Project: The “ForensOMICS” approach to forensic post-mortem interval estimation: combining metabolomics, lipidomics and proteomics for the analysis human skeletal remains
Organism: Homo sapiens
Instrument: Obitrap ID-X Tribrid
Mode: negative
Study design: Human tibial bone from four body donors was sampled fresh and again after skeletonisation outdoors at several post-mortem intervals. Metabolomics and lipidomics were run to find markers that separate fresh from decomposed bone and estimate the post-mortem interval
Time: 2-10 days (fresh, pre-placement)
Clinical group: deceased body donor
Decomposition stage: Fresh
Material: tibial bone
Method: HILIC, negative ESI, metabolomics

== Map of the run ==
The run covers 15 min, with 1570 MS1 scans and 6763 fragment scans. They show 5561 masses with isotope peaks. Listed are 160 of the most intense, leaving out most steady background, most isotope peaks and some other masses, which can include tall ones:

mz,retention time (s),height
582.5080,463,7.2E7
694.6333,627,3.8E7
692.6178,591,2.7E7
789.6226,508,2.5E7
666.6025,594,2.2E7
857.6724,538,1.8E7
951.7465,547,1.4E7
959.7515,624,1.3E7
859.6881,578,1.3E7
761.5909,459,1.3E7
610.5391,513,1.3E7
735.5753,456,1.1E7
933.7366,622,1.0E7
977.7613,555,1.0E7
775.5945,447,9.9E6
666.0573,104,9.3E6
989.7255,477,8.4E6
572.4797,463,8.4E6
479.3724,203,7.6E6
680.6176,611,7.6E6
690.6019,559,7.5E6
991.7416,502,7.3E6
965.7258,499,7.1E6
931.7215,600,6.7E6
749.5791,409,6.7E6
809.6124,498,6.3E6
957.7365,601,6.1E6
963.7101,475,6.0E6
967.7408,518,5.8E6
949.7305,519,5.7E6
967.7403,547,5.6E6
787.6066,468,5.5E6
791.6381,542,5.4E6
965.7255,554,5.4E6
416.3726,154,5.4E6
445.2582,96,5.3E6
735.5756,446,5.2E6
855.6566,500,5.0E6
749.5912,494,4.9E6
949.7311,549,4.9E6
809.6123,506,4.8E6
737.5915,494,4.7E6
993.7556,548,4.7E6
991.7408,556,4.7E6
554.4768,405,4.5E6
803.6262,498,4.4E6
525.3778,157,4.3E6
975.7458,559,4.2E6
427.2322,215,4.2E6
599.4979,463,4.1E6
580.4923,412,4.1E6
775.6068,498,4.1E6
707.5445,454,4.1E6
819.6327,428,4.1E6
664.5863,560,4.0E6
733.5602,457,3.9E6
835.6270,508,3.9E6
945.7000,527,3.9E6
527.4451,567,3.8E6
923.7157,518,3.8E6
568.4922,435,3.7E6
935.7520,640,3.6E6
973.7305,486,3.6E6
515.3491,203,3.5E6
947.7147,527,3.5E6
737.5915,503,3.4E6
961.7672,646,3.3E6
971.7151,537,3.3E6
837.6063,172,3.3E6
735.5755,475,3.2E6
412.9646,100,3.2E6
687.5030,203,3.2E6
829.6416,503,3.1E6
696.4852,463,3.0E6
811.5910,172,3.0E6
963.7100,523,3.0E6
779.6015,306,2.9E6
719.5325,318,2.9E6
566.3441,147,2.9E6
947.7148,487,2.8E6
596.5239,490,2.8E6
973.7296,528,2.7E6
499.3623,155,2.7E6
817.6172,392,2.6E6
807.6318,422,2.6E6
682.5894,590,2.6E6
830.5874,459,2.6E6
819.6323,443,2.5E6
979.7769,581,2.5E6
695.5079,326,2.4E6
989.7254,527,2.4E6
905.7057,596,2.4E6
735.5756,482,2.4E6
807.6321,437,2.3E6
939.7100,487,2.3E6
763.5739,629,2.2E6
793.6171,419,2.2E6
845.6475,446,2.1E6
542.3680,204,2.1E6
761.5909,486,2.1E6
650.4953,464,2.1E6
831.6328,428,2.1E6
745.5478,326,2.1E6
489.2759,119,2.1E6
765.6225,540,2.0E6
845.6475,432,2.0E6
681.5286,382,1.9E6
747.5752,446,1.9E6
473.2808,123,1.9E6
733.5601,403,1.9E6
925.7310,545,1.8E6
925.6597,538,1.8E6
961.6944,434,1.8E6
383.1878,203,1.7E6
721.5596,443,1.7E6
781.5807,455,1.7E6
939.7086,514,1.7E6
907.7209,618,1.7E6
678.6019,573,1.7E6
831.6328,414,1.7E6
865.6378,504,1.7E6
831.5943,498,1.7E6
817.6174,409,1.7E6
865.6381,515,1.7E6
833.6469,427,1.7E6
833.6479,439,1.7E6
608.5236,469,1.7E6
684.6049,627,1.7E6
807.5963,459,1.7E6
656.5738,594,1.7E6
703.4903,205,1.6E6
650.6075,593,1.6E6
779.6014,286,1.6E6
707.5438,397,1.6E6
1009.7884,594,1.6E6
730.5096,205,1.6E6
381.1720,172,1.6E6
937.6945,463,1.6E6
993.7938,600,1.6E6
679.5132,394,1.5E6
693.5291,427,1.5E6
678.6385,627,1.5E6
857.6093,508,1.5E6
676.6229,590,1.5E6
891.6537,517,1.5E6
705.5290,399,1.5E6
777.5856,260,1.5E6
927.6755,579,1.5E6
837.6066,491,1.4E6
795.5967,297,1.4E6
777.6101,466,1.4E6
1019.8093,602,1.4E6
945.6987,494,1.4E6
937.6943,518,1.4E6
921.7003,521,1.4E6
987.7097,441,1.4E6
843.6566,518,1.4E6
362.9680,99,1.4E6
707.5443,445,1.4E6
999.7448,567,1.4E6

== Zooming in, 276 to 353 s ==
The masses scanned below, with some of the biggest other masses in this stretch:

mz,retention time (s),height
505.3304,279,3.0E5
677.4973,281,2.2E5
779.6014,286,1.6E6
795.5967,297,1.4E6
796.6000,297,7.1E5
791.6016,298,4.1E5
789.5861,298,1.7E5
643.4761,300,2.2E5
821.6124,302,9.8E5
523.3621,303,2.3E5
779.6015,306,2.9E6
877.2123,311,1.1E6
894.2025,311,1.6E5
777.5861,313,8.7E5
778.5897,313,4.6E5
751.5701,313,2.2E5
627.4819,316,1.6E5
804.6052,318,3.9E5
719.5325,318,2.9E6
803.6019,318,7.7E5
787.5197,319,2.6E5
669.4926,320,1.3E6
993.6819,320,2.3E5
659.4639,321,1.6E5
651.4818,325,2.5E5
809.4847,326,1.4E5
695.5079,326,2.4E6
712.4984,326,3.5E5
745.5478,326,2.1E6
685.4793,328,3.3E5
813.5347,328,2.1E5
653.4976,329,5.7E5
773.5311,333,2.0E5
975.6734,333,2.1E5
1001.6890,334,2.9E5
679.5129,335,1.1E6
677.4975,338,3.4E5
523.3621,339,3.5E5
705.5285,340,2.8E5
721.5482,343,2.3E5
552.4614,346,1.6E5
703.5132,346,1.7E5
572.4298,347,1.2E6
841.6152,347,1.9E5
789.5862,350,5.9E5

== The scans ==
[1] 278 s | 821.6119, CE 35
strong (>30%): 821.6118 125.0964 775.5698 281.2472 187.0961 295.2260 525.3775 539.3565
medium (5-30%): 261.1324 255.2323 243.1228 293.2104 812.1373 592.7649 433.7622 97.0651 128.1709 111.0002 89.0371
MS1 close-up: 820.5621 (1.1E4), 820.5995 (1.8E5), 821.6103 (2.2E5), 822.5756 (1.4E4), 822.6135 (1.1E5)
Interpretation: Composition C48H85O10-; not identified further. (p = 0.91).
Fragment ions:
- 821.6118 precursor
- 775.5698 C46H79O9- (loss of C2H6O)
- 539.3565 C30H51O8-
- 525.3775 C30H53O7-
- 295.2260 C18H31O3-
- 293.2104 C18H29O3-
- 281.2472 C18H33O2-
- 261.1324 C12H21O6-
- 255.2323 C16H31O2-
- 243.1228 C12H19O5-
- 187.0961 C9H15O4-
- 125.0964 C8H13O-
- 97.0651 C6H9O-

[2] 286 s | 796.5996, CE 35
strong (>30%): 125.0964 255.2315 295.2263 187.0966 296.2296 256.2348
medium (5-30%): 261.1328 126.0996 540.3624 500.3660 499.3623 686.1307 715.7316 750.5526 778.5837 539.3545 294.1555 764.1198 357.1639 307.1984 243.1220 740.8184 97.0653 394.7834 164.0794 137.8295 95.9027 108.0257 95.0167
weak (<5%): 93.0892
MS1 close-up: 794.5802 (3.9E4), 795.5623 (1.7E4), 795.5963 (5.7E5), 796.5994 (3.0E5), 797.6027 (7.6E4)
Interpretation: Ion C46H83O10-, likely [M-H]- of C46H84O10; structure open. The selected precursor is its M+1 isotope peak. (p = 0.82)

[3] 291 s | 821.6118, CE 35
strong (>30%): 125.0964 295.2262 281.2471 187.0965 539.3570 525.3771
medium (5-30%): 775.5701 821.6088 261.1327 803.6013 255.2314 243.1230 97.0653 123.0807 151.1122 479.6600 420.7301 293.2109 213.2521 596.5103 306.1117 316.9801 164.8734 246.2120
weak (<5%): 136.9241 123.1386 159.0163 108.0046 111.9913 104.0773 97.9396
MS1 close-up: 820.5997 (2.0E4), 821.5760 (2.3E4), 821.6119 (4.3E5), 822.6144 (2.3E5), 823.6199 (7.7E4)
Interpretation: Best ion formula, uncertain: C48H85O10-.
Fragment ions:
- 821.6088 precursor
- 803.6013 C48H83O9- (loss of H2O)
- 775.5701 C46H79O9- (loss of C2H6O)
- 539.3570 C30H51O8-
- 525.3771 C30H53O7-
- 295.2262 C18H31O3-
- 293.2109 C18H29O3-
- 281.2471 C18H33O2-
- 261.1327 C12H21O6-
- 255.2314 C16H31O2-
- 243.1230 C12H19O5-
- 187.0965 C9H15O4-
- 151.1122 C10H15O-
- 125.0964 C8H13O-
- 123.0807 C8H11O-
- 97.0653 C6H9O-

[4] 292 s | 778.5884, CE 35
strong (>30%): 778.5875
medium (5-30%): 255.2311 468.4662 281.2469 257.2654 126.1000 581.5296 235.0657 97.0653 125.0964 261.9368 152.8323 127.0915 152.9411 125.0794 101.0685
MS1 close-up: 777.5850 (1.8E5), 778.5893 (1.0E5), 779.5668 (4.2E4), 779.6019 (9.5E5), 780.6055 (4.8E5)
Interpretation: Best ion formula, uncertain: C46H81O9-. The selected precursor is its M+1 isotope peak.

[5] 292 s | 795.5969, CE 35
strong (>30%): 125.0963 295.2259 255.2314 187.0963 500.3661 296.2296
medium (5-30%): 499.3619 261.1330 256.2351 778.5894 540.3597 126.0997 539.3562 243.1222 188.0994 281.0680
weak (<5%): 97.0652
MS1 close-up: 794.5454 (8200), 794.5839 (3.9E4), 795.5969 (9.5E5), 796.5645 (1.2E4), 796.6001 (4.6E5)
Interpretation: Ion C46H83O10-, likely [M-H]- of C46H84O10; structure open. (p = 0.88).
Fragment ions:
- 539.3562 C30H51O8-
- 499.3619 C28H51O7-
- 295.2259 C18H31O3-
- 281.0680 C13H13O7-
- 261.1330 C12H21O6-
- 255.2314 C16H31O2-
- 243.1222 C12H19O5-
- 187.0963 C9H15O4-
- 125.0963 C8H13O-
- 97.0652 C6H9O-

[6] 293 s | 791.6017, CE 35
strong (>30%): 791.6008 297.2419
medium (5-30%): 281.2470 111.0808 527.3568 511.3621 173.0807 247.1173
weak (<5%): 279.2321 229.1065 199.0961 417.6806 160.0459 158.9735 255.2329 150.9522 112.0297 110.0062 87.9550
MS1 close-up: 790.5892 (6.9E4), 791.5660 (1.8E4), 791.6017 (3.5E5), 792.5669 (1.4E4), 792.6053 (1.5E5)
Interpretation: Best ion formula, uncertain: C47H83O9-. (p = 0.77).
Fragment ions:
- 791.6008 precursor
- 527.3568 C29H51O8-
- 511.3621 C29H51O7-
- 297.2419 C18H33O3-
- 281.2470 C18H33O2-
- 279.2321 C18H31O2-
- 255.2329 C16H31O2-
- 247.1173 C11H19O6-
- 229.1065 C11H17O5-
- 199.0961 C10H15O4-
- 173.0807 C8H13O4-
- 111.0808 C7H11O-

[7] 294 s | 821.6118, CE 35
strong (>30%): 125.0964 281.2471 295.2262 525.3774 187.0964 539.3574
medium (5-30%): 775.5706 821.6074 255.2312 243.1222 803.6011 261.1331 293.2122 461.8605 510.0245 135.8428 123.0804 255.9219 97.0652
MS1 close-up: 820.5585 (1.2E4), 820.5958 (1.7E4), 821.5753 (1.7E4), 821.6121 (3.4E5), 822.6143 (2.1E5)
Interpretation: Composition C48H85O10-; not identified further. (p = 0.91).
Fragment ions:
- 821.6074 precursor
- 803.6011 C48H83O9- (loss of H2O)
- 775.5706 C46H79O9- (loss of C2H6O)
- 539.3574 C30H51O8-
- 525.3774 C30H53O7-
- 295.2262 C18H31O3-
- 293.2122 C18H29O3-
- 281.2471 C18H33O2-
- 261.1331 C12H21O6-
- 255.2312 C16H31O2-
- 243.1222 C12H19O5-
- 187.0964 C9H15O4-
- 125.0964 C8H13O-
- 123.0804 C8H11O-
- 97.0652 C6H9O-

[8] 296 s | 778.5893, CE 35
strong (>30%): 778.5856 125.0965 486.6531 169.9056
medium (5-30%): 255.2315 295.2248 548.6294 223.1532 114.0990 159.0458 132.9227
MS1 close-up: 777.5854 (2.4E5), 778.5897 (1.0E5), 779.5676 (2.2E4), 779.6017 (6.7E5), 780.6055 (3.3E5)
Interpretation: Best ion formula, uncertain: C46H81O9-.

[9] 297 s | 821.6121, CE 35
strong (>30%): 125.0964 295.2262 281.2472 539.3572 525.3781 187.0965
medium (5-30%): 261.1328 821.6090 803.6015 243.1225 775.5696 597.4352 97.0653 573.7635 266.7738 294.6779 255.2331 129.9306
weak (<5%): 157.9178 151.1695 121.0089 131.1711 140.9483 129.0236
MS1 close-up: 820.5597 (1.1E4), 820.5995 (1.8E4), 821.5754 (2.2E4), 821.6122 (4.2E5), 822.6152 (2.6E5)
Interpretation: Composition C48H85O10-; not identified further. (p = 0.91).
Fragment ions:
- 821.6090 precursor
- 803.6015 C48H83O9- (loss of H2O)
- 775.5696 C46H79O9- (loss of C2H6O)
- 597.4352 C34H61O8-
- 539.3572 C30H51O8-
- 525.3781 C30H53O7-
- 295.2262 C18H31O3-
- 281.2472 C18H33O2-
- 261.1328 C12H21O6-
- 255.2331 C16H31O2-
- 243.1225 C12H19O5-
- 187.0965 C9H15O4-
- 125.0964 C8H13O-
- 97.0653 C6H9O-

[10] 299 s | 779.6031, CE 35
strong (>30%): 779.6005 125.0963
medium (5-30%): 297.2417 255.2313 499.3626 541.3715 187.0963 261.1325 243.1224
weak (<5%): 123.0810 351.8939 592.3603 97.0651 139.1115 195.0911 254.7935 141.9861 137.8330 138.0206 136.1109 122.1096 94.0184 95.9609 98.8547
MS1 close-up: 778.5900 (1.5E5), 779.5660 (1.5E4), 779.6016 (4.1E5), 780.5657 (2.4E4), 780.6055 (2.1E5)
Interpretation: Ion C46H83O9-, likely [M-H]- of C46H84O9; structure open. (p = 0.98).
Fragment ions:
- 779.6005 precursor
- 541.3715 C30H53O8-
- 499.3626 C28H51O7-
- 297.2417 C18H33O3-
- 261.1325 C12H21O6-
- 255.2313 C16H31O2-
- 243.1224 C12H19O5-
- 187.0963 C9H15O4-
- 139.1115 C9H15O-
- 125.0963 C8H13O-
- 123.0810 C8H11O-
- 97.0651 C6H9O-

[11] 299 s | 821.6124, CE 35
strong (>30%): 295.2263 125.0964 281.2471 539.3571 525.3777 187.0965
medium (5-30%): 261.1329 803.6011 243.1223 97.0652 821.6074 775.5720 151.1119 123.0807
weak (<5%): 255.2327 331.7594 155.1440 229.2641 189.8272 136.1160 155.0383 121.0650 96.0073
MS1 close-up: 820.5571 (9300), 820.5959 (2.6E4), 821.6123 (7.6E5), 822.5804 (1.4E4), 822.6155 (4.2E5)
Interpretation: Composition C48H85O10-; not identified further. (p = 0.91).
Fragment ions:
- 821.6074 precursor
- 803.6011 C48H83O9- (loss of H2O)
- 775.5720 C46H79O9- (loss of C2H6O)
- 539.3571 C30H51O8-
- 525.3777 C30H53O7-
- 295.2263 C18H31O3-
- 281.2471 C18H33O2-
- 261.1329 C12H21O6-
- 255.2327 C16H31O2-
- 243.1223 C12H19O5-
- 187.0965 C9H15O4-
- 151.1119 C10H15O-
- 125.0964 C8H13O-
- 123.0807 C8H11O-
- 97.0652 C6H9O-

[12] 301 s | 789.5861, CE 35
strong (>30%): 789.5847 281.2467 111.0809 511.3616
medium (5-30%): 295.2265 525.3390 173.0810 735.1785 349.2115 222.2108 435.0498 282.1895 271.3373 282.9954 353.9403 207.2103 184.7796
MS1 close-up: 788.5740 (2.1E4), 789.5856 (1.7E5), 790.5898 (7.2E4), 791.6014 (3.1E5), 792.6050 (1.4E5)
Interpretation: Ion C47H81O9-, likely [M-H]- of C47H82O9; structure open. (p = 0.75).
Fragment ions:
- 789.5847 precursor
- 525.3390 C29H49O8-
- 511.3616 C29H51O7-
- 295.2265 C18H31O3-
- 281.2467 C18H33O2-
- 207.2103 C15H27-
- 173.0810 C8H13O4-
- 111.0809 C7H11O-

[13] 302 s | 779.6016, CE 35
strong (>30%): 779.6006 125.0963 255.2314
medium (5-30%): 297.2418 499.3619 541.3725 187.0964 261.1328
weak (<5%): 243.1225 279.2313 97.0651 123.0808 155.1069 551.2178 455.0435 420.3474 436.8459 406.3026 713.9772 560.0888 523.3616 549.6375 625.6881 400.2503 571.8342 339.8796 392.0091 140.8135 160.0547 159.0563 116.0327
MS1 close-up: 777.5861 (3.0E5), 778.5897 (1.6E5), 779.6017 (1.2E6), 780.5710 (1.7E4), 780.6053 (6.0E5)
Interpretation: Ion C46H83O9-, likely [M-H]- of C46H84O9; structure open. (p = 0.98).
Fragment ions:
- 779.6006 precursor
- 541.3725 C30H53O8-
- 499.3619 C28H51O7-
- 297.2418 C18H33O3-
- 279.2313 C18H31O2-
- 261.1328 C12H21O6-
- 255.2314 C16H31O2-
- 243.1225 C12H19O5-
- 187.0964 C9H15O4-
- 125.0963 C8H13O-
- 123.0808 C8H11O-
- 97.0651 C6H9O-

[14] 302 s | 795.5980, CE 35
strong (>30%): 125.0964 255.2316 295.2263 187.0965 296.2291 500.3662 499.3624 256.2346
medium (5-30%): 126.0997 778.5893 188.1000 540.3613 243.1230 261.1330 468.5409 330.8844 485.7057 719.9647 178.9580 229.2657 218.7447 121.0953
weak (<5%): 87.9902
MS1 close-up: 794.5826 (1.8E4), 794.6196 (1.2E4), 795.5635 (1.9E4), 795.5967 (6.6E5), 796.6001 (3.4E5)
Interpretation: Composition C46H83O10-; not identified further. (p = 0.93).
Fragment ions:
- 499.3624 C28H51O7-
- 295.2263 C18H31O3-
- 261.1330 C12H21O6-
- 255.2316 C16H31O2-
- 243.1230 C12H19O5-
- 187.0965 C9H15O4-
- 125.0964 C8H13O-

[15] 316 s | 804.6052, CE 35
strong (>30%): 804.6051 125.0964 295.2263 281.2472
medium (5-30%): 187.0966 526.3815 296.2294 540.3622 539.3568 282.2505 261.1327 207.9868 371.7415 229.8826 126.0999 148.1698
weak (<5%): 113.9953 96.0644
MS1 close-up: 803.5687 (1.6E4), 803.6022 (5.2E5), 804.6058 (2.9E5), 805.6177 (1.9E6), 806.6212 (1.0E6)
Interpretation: Best ion formula, uncertain: C48H83O9-.

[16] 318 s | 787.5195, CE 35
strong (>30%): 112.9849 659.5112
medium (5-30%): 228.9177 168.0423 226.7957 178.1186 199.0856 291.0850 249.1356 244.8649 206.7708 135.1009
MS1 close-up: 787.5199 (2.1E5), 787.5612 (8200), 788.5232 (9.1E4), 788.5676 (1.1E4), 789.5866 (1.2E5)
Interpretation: Best ion formula, uncertain: C39H77N2NaO10P-. This ion alone may not settle the call. (p = 0.72).
Fragment ions:
- 135.1009 C6H15O3-
- 112.9849 C2H2NaO4-

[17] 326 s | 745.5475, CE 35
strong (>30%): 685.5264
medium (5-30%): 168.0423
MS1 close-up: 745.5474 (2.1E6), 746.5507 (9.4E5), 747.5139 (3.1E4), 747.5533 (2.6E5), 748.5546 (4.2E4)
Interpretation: Lipid SM 34:2;O2 (C39H77N2O6P, [M+HCOO]-); chains and positions are not fixed. (p = 0.95).
Fragment ions:
- 685.5264 C38H74N2O6P- (loss of C2H4O2)
- 168.0423 C4H11NO4P-

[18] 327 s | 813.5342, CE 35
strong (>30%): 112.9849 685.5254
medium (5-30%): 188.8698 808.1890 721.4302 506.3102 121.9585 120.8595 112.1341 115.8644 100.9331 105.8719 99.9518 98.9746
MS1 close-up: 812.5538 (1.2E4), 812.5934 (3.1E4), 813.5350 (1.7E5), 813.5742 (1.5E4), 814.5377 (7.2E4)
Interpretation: Appears at about the same time as scan 17, and the two masses fit one molecule, C39H77N2O6P, as [M+HCOO]- there and [M+HCOO+HCOONa]- here. That would make the ion C41H79N2NaO10P-.
Fragment ions:
- 112.9849 C2H2NaO4-

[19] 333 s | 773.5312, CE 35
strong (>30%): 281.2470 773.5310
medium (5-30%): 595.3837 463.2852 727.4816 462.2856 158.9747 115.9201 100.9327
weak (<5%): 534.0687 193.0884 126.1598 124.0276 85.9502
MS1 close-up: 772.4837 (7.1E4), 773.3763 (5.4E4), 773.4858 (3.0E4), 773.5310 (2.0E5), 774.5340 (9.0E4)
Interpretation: Ion C42H78O10P-, likely [M-H]- of C42H79O10P; structure open. (p = 0.85). Likely class: Glycerophospholipids.
Fragment ions:
- 773.5310 precursor
- 281.2470 C18H33O2-

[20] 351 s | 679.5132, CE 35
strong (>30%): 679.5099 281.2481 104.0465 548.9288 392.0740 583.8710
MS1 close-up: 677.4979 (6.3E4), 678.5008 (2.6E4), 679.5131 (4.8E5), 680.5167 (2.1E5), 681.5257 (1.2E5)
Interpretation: Best ion formula, uncertain: C40H71O8-. A better scan would help confirm this.

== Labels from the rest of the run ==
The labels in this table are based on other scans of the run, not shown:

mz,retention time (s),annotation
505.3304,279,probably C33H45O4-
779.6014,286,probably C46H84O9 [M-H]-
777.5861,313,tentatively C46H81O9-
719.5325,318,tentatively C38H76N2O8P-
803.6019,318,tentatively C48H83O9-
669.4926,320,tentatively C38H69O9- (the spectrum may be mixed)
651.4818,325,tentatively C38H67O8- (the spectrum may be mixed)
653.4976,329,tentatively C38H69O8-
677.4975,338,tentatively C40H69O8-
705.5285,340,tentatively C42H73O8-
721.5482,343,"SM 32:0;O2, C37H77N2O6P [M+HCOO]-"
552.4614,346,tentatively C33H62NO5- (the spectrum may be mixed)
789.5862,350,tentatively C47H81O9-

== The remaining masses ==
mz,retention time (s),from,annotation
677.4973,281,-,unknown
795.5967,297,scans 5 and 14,probably C46H84O10 [M-H]-
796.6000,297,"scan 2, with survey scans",probably an isotope peak of 795.5967
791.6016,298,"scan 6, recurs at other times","tentatively C47H83O9- (perhaps background, or a peak's tail)"
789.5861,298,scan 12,probably C47H82O9 [M-H]-
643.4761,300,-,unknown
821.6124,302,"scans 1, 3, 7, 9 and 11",C48H85O10-
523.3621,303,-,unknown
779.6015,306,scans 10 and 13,probably C46H84O9 [M-H]-
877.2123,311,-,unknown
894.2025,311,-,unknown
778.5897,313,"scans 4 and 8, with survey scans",probably an isotope peak of 777.5861
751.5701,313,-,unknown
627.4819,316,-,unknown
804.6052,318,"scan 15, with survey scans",probably an isotope peak of 803.6019
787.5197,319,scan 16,tentatively C39H77N2NaO10P-
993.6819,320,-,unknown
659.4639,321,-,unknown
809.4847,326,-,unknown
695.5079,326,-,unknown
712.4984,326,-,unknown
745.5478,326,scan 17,"SM 34:2;O2, C39H77N2O6P [M+HCOO]-"
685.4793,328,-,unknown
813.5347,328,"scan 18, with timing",probably [M+HCOO+HCOONa]- of the molecule that gives 745.5478 (SM 34:2;O2)
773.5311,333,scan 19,probably C42H79O10P [M-H]-
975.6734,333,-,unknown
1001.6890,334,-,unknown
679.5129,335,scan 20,tentatively C40H71O8-
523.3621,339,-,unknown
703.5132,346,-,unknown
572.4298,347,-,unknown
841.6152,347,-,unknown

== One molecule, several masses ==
- At 326 s, 2 masses probably come from one molecule, SM 34:2;O2 (C39H77N2O6P): 745.5478 [M+HCOO]- and 813.5347 [M+HCOO+HCOONa]-.